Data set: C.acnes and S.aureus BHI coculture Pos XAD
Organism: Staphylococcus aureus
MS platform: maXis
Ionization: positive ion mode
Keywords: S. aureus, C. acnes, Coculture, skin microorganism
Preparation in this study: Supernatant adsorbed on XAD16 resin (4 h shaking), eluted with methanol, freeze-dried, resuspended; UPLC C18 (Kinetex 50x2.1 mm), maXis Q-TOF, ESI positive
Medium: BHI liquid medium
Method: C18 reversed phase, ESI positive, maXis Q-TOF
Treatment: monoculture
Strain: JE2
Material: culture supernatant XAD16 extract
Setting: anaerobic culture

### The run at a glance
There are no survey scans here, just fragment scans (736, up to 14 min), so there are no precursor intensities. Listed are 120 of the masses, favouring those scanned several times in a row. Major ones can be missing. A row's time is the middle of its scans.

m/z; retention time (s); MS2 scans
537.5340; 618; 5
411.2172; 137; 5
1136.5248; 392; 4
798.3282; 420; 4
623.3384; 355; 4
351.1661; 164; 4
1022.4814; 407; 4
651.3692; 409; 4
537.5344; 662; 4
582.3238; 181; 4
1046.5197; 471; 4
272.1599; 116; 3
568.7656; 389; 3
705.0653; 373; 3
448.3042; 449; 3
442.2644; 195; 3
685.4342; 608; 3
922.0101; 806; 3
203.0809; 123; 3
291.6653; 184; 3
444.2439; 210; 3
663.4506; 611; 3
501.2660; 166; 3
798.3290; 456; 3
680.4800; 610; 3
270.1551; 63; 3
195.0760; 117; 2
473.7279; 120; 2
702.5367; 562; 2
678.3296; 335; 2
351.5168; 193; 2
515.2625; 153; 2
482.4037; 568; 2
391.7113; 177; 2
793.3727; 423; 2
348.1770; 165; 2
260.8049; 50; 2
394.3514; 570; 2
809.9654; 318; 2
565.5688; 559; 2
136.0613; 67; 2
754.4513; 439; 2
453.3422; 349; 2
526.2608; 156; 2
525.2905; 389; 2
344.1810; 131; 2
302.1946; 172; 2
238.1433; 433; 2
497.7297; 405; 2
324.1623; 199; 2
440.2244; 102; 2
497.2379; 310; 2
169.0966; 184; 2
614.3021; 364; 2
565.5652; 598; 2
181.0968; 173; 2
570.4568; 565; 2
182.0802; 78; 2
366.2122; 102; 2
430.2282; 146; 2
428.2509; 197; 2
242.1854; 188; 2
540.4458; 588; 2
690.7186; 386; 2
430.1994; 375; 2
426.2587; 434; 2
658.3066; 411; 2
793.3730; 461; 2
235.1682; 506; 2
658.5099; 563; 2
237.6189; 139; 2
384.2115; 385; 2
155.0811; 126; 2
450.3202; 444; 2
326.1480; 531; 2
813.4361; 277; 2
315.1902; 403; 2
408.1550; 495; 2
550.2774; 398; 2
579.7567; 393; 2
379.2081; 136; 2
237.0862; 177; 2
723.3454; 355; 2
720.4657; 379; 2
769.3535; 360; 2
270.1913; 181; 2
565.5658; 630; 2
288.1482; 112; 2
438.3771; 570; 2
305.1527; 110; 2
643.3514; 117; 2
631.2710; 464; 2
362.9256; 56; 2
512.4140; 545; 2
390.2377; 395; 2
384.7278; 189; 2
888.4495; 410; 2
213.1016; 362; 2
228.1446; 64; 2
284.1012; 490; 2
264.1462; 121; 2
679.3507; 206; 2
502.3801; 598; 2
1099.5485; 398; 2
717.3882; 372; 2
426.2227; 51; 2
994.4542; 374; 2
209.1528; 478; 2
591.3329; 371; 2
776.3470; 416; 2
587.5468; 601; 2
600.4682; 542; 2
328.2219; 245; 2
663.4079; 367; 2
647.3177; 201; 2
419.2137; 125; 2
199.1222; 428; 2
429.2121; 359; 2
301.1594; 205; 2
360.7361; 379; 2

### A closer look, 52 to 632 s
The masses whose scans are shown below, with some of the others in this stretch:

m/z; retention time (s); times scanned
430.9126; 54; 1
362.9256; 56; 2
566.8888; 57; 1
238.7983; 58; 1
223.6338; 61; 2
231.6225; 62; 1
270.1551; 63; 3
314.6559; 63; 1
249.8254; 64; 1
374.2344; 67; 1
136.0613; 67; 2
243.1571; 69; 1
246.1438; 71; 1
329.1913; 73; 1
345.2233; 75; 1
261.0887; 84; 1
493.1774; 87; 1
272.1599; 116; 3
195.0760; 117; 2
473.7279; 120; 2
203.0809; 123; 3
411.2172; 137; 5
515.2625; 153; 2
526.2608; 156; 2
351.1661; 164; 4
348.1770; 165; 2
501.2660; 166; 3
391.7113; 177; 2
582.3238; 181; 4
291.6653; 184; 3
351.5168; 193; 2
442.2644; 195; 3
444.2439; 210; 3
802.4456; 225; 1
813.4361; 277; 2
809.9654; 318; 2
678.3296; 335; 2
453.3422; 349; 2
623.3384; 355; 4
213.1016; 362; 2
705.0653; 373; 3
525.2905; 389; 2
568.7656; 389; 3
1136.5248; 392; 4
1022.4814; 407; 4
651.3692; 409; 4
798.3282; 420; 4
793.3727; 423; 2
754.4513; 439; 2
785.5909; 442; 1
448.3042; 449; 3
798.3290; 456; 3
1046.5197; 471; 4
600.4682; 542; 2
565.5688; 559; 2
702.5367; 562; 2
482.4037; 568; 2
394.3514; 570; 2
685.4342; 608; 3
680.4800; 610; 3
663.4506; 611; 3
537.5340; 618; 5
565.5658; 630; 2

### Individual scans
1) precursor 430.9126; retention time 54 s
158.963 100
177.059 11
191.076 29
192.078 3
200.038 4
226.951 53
Reads as salt cluster ion. (p = 0.95)

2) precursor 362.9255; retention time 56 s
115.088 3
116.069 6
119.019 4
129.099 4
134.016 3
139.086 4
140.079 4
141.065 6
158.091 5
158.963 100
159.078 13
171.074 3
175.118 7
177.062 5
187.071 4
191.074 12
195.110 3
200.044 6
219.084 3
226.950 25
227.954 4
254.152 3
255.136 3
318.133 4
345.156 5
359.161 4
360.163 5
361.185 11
Reads as salt cluster ion. This scan alone may not settle the call. (p = 0.94)

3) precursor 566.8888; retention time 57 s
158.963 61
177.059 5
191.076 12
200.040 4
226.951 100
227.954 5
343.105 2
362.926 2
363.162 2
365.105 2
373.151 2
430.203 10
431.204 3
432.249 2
Reads as salt cluster ion. This scan alone may not settle the call. (p = 0.70)

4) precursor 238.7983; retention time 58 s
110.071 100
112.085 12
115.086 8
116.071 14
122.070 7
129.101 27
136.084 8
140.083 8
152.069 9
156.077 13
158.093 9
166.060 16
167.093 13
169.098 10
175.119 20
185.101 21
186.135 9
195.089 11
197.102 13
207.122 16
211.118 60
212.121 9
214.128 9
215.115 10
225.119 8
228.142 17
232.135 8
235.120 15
Unassigned.

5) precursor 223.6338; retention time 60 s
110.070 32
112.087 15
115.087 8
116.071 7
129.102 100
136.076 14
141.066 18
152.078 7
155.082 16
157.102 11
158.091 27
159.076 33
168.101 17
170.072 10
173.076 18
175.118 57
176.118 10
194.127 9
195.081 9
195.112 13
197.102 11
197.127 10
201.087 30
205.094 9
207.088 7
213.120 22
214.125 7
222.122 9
Not annotated.

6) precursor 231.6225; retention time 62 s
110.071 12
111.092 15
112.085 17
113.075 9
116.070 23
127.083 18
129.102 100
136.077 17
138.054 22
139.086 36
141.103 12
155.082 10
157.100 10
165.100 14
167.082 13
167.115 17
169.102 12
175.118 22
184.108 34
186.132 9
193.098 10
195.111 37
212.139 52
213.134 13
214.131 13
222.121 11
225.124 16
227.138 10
Unknown.

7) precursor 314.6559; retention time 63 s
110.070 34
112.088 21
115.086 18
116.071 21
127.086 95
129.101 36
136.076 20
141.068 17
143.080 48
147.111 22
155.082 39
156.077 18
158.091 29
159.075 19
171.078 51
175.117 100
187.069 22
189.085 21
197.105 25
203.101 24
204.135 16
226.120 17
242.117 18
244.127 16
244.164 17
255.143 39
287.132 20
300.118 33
No annotation.

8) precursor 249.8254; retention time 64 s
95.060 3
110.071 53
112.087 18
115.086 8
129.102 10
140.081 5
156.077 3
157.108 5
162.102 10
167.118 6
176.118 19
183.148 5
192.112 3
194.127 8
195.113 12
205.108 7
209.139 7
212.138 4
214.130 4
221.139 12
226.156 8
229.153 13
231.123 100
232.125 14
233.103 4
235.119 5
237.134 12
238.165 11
Not annotated.

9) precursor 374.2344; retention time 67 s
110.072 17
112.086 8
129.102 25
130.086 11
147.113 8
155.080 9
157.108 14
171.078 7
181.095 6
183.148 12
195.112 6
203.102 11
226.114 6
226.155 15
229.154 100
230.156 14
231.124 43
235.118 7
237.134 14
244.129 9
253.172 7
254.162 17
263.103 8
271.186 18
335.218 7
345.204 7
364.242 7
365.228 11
Low-mass fragments fit 112.086 C5H10N3+.

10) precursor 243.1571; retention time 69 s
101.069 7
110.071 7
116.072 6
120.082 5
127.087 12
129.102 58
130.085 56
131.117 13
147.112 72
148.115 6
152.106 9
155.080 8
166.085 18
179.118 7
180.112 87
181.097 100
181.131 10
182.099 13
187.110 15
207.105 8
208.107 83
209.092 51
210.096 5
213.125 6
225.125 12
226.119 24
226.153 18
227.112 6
Low-mass fragments fit 110.071 C5H8N3+.

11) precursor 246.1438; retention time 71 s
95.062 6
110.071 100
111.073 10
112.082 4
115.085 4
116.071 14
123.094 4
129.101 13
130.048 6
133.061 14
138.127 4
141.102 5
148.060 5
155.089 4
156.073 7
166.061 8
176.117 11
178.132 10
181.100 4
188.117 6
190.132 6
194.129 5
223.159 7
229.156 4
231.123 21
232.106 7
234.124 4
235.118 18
Ion C10H20N3O4+, likely [M+H]+ of C10H19N3O4; structure open. This scan alone may not settle the call. (p = 0.86).
Annotated peaks:
- 166.061 C7H8N3O2+
- 148.060 C5H10NO4+ (C5H10N2 lost)
- 141.102 C7H13N2O+ (C3H7NO3 lost)
- 133.061 C4H9N2O3+ (C6H11NO lost)
- 129.101 C6H13N2O+ (C4H7NO3 lost)
- 116.071 C5H10NO2+ (C5H10N2O2 lost)
- 110.071 C5H8N3+ (C5H12O4 lost)

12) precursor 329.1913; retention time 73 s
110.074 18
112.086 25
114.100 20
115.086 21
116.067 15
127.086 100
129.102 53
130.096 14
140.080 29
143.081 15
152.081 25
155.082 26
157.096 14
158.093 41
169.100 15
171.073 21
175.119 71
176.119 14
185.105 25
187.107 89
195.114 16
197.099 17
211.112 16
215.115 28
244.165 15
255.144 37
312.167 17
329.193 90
Low-mass fragments fit 169.100 C13H13+, 152.081 C7H10N3O+, 129.102 C6H13N2O+, 115.086 C5H11N2O+, 112.086 C5H10N3+.

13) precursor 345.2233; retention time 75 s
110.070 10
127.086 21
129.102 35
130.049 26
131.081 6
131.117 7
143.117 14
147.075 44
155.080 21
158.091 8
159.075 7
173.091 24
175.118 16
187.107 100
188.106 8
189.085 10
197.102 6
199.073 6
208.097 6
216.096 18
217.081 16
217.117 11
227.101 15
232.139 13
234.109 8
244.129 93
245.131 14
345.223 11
Tentative composition C14H29N6O4+. (p = 0.63).
Annotated peaks:
- 345.223 C14H29N6O4+ precursor
- 244.129 C10H18N3O4+ (C4H11N3 lost)
- 232.139 C8H18N5O3+ (C6H11NO lost)
- 227.101 C10H15N2O4+ (C4H14N4 lost)
- 217.117 C9H17N2O4+ (C5H12N4 lost)
- 217.081 C6H11N5O4+•
- 216.096 C8H14N3O4+ (C6H15N3 lost)
- 208.097 C11H14NO3+
- 197.102 C8H13N4O2+ (C6H16N2O2 lost)
- 187.107 C8H15N2O3+ (C6H14N4O lost)
- 175.118 C6H15N4O2+ (C8H14N2O2 lost)
- 173.091 C7H13N2O3+ (C7H16N4O lost)
- 158.091 C6H12N3O2+ (C8H17N3O2 lost)
- 155.080 C7H11N2O2+ (C7H18N4O2 lost)
- 147.075 C5H11N2O3+ (C9H18N4O lost)
- 143.117 C7H15N2O+
- 131.081 C5H11N2O2+
- 130.049 C5H8NO3+
- 129.102 C6H13N2O+
- 127.086 C6H11N2O+
- 110.070 C5H8N3+

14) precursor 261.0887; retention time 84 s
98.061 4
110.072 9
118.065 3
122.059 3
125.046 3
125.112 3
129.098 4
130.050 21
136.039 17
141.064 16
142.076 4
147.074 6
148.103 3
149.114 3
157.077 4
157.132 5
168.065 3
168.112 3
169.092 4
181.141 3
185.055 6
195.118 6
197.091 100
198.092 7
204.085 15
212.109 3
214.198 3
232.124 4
Tentative composition C10H17N2O4S+. (p = 0.50).
Annotated peaks:
- 197.091 C9H13N2O3+ (CH4OS lost)
- 185.055 C7H9N2O4+ (C3H8S lost)
- 136.039 C7H6NO2+
- 130.050 C5H8NO3+ (C5H9NOS lost)

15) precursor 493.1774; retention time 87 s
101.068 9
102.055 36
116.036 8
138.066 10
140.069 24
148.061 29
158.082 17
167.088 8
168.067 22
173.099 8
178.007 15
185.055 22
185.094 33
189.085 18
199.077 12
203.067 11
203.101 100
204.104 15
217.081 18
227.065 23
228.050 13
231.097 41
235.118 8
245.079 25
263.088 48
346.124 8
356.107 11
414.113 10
Ion C18H29N4O12+, likely [M+H]+ of C18H28N4O12; structure open. (p = 0.87).
Structure candidates for C18H28N4O12 [M+H]+, most likely first:
- 0.12 CC(O)C(N)C(=O)NC(CCC(=O)O)C(=O)NC(CC(=O)O)C(=O)NC(CCC(=O)O)C(=O)O (in silico)
- 0.88 something else
Annotated peaks:
- 414.113 C16H20N3O10+
- 356.107 C14H18N3O8+ (C4H11NO4 lost)
- 346.124 C13H20N3O8+ (C5H9NO4 lost)
- 263.088 C9H15N2O7+
- 231.097 C9H15N2O5+
- 228.050 C9H10NO6+
- 227.065 C9H11N2O5+
- 217.081 C8H13N2O5+
- 203.101 C8H15N2O4+
- 203.067 C10H9N3O2+•
- 185.094 C11H11N3+•
- 185.055 C7H9N2O4+
- 168.067 C11H8N2+•
- 148.061 C5H10NO4+
- 140.069 C7H10NO2+
- 138.066 C6H8N3O+
- 102.055 C4H8NO2+

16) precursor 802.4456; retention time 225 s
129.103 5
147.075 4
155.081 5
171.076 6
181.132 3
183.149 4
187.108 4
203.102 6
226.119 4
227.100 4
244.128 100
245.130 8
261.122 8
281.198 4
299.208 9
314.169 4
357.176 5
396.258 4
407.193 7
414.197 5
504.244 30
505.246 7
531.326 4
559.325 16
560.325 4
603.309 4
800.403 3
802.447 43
Ion C38H60N9O10+, likely [M+H]+ of C38H59N9O10; structure open. (p = 0.95). Class: Carboxylic acids and derivatives.
Structure candidates for C38H59N9O10 [M+H]+, most likely first:
- 0.52 CC(NC(=O)C(N)CCCCN)C(=O)NC(C(=O)N1CCCC1C(=O)NC(Cc1ccc(O)cc1)C(=O)N1CCCC1C(=O)NC(CCC(N)=O)C(=O)O)C(C)C
- 0.04 CC(N)C(=O)NC(CCCCN)C(=O)NC(C(=O)N1CCCC1C(=O)NC(Cc1ccc(O)cc1)C(=O)N1CCCC1C(=O)NC(CCC(N)=O)C(=O)O)C(C)C (in silico)
- 0.44 something else
Annotated peaks:
- 802.447 C38H60N9O10+ precursor
- 299.208 C14H27N4O3+
- 261.122 C14H17N2O3+
- 171.076 C7H11N2O3+
- 155.081 C7H11N2O2+

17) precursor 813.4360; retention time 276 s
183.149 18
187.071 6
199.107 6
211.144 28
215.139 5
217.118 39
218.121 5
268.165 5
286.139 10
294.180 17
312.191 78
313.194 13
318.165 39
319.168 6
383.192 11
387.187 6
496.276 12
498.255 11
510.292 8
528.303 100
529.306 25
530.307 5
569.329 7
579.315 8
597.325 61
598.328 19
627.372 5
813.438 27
Ion C36H61N8O13+, likely [M+H]+ of C36H60N8O13; structure open. (p = 0.92).
Annotated peaks:
- 813.438 C36H61N8O13+ precursor
- 294.180 C15H24N3O3+
- 268.165 C13H22N3O3+
- 215.139 C10H19N2O3+
- 211.144 C11H19N2O2+
- 199.107 C9H15N2O3+
- 183.149 C10H19N2O+

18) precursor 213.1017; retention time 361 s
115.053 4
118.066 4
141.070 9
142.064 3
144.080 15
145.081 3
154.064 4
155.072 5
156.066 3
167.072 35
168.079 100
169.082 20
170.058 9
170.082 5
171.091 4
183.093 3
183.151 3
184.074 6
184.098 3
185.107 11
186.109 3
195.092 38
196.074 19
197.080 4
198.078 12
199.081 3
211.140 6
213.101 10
Ion C13H13N2O+, likely [M+H]+ of C13H12N2O; structure open. (p = 0.97).
Annotated peaks:
- 213.101 C13H13N2O+ precursor
- 198.078 C12H10N2O+•
- 196.074 C13H10NO+ (NH3 lost)
- 195.092 C13H11N2+ (H2O lost)
- 185.107 C12H13N2+ (CO lost)
- 168.079 C12H10N+ (CH3NO lost)
- 167.072 C12H9N+•
- 144.080 C10H10N+ (C3H3NO lost)
- 141.070 C11H9+ (C2H4N2O lost)
- 115.053 C9H7+ (C4H6N2O lost)

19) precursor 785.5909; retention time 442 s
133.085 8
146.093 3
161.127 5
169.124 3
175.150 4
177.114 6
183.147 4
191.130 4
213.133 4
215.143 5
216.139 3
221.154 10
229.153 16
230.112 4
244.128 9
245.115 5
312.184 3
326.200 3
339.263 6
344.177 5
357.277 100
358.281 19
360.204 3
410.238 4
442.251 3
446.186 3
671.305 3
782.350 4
Ion formula C48H81O8+; adduct and structure open. (p = 0.99).
Annotated peaks:
- 357.277 C24H37O2+
- 245.115 C15H17O3+
- 221.154 C14H21O2+
- 215.143 C15H19O+

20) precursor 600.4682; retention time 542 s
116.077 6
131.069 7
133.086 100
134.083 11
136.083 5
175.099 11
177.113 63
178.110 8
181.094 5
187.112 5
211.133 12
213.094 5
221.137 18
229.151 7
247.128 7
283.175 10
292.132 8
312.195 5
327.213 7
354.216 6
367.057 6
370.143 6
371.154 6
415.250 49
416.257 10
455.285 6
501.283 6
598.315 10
Ion formula C30H66NO10+; adduct and structure open. (p = 0.98). Class: Organooxygen compounds.
Annotated peaks:
- 415.250 C18H39O10+ (C12H27N lost)
- 283.175 C12H27O7+
- 221.137 C10H21O5+
- 211.133 C12H19O3+
- 187.112 C13H15O+
- 177.113 C11H15NO+•
- 175.099 C11H13NO+•
- 133.086 C6H13O3+
- 131.069 C6H11O3+

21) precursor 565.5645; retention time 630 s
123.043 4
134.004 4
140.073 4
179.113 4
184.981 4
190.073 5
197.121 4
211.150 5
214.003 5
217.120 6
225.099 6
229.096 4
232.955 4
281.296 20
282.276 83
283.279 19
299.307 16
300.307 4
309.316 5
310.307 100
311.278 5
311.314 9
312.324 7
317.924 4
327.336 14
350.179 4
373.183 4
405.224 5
Ion C36H73N2O2+, likely [M+H]+ of C36H72N2O2; structure open. (p = 0.96). Class: Fatty Acyls.
Structure candidates for C36H72N2O2 [M+H]+, most likely first:
- 0.53 N-[2-(hexadecanoylamino)ethyl]octadecanamide, CCCCCCCCCCCCCCCCCC(=O)NCCNC(=O)CCCCCCCCCCCCCCC
- 0.47 something else
Annotated peaks:
- 327.336 C20H43N2O+
- 312.324 C20H42NO+
- 310.307 C20H40NO+
- 309.316 C21H41O+
- 299.307 C18H39N2O+
- 281.296 C18H37N2+
- 123.043 C7H7O2+

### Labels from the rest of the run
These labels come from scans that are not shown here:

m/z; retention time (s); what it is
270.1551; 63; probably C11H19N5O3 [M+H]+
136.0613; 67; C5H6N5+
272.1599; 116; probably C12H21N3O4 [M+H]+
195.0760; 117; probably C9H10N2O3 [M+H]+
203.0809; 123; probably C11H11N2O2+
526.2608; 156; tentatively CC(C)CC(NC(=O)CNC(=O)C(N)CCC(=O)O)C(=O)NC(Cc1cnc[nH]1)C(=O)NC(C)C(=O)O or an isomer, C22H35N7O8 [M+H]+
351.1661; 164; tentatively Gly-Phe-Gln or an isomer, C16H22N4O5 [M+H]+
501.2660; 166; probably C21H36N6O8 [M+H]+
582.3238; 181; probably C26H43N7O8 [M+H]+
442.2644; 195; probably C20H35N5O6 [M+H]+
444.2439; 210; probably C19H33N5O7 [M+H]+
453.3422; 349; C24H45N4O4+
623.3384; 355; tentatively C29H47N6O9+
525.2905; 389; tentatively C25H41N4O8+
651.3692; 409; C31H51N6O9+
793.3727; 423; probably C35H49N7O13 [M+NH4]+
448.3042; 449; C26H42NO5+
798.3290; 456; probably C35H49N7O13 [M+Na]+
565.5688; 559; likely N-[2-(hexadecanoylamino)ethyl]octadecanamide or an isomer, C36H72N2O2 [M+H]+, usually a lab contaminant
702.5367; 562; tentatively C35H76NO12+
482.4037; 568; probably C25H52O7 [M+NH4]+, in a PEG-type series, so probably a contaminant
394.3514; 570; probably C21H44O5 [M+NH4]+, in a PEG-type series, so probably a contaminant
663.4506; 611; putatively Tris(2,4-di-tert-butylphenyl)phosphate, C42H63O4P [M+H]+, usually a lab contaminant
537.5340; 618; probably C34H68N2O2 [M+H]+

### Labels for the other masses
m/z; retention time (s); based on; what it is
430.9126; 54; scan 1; probably a salt cluster ion
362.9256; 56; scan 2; probably a salt cluster ion
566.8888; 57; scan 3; probably a salt cluster ion
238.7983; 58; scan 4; unassigned
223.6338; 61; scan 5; unassigned
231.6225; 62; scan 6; unassigned
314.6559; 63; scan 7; unassigned
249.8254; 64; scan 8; unassigned
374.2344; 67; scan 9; unassigned
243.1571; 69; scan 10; unassigned
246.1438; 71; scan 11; probably C10H19N3O4 [M+H]+
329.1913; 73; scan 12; unassigned
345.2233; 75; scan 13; tentatively C14H29N6O4+
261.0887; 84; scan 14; tentatively C10H17N2O4S+
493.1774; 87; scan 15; probably C18H28N4O12 [M+H]+
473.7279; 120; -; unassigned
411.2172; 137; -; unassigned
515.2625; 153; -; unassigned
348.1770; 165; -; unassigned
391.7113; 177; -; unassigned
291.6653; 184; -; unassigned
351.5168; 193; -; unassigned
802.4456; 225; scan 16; probably C38H59N9O10 [M+H]+
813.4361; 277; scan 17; probably C36H60N8O13 [M+H]+
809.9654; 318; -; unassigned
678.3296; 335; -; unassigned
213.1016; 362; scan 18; probably C13H12N2O [M+H]+
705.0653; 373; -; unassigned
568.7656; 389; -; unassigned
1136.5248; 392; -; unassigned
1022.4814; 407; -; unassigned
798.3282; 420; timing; probably [M+Na]+ of the molecule that gives 793.3727 (C35H49N7O13)
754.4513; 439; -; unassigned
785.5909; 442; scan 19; C48H81O8+
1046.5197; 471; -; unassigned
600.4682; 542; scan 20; C30H66NO10+, in a PEG-type series, so probably a contaminant
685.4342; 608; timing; probably [M+Na]+ of the molecule that gives 663.4506 (putatively Tris(2,4-di-tert-butylphenyl)phosphate), usually a lab contaminant
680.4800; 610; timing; probably [M+NH4]+ of the molecule that gives 663.4506 (putatively Tris(2,4-di-tert-butylphenyl)phosphate), usually a lab contaminant
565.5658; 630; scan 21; probably C36H72N2O2 [M+H]+

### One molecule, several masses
- At 423 s, 2 masses probably come from one molecule, C35H49N7O13: 793.3727 [M+NH4]+ and 798.3282 [M+Na]+.
- At 611 s, 3 masses probably come from one molecule, putatively Tris(2,4-di-tert-butylphenyl)phosphate (C42H63O4P), usually a lab contaminant: 663.4506 [M+H]+, 685.4342 [M+Na]+ and 680.4800 [M+NH4]+.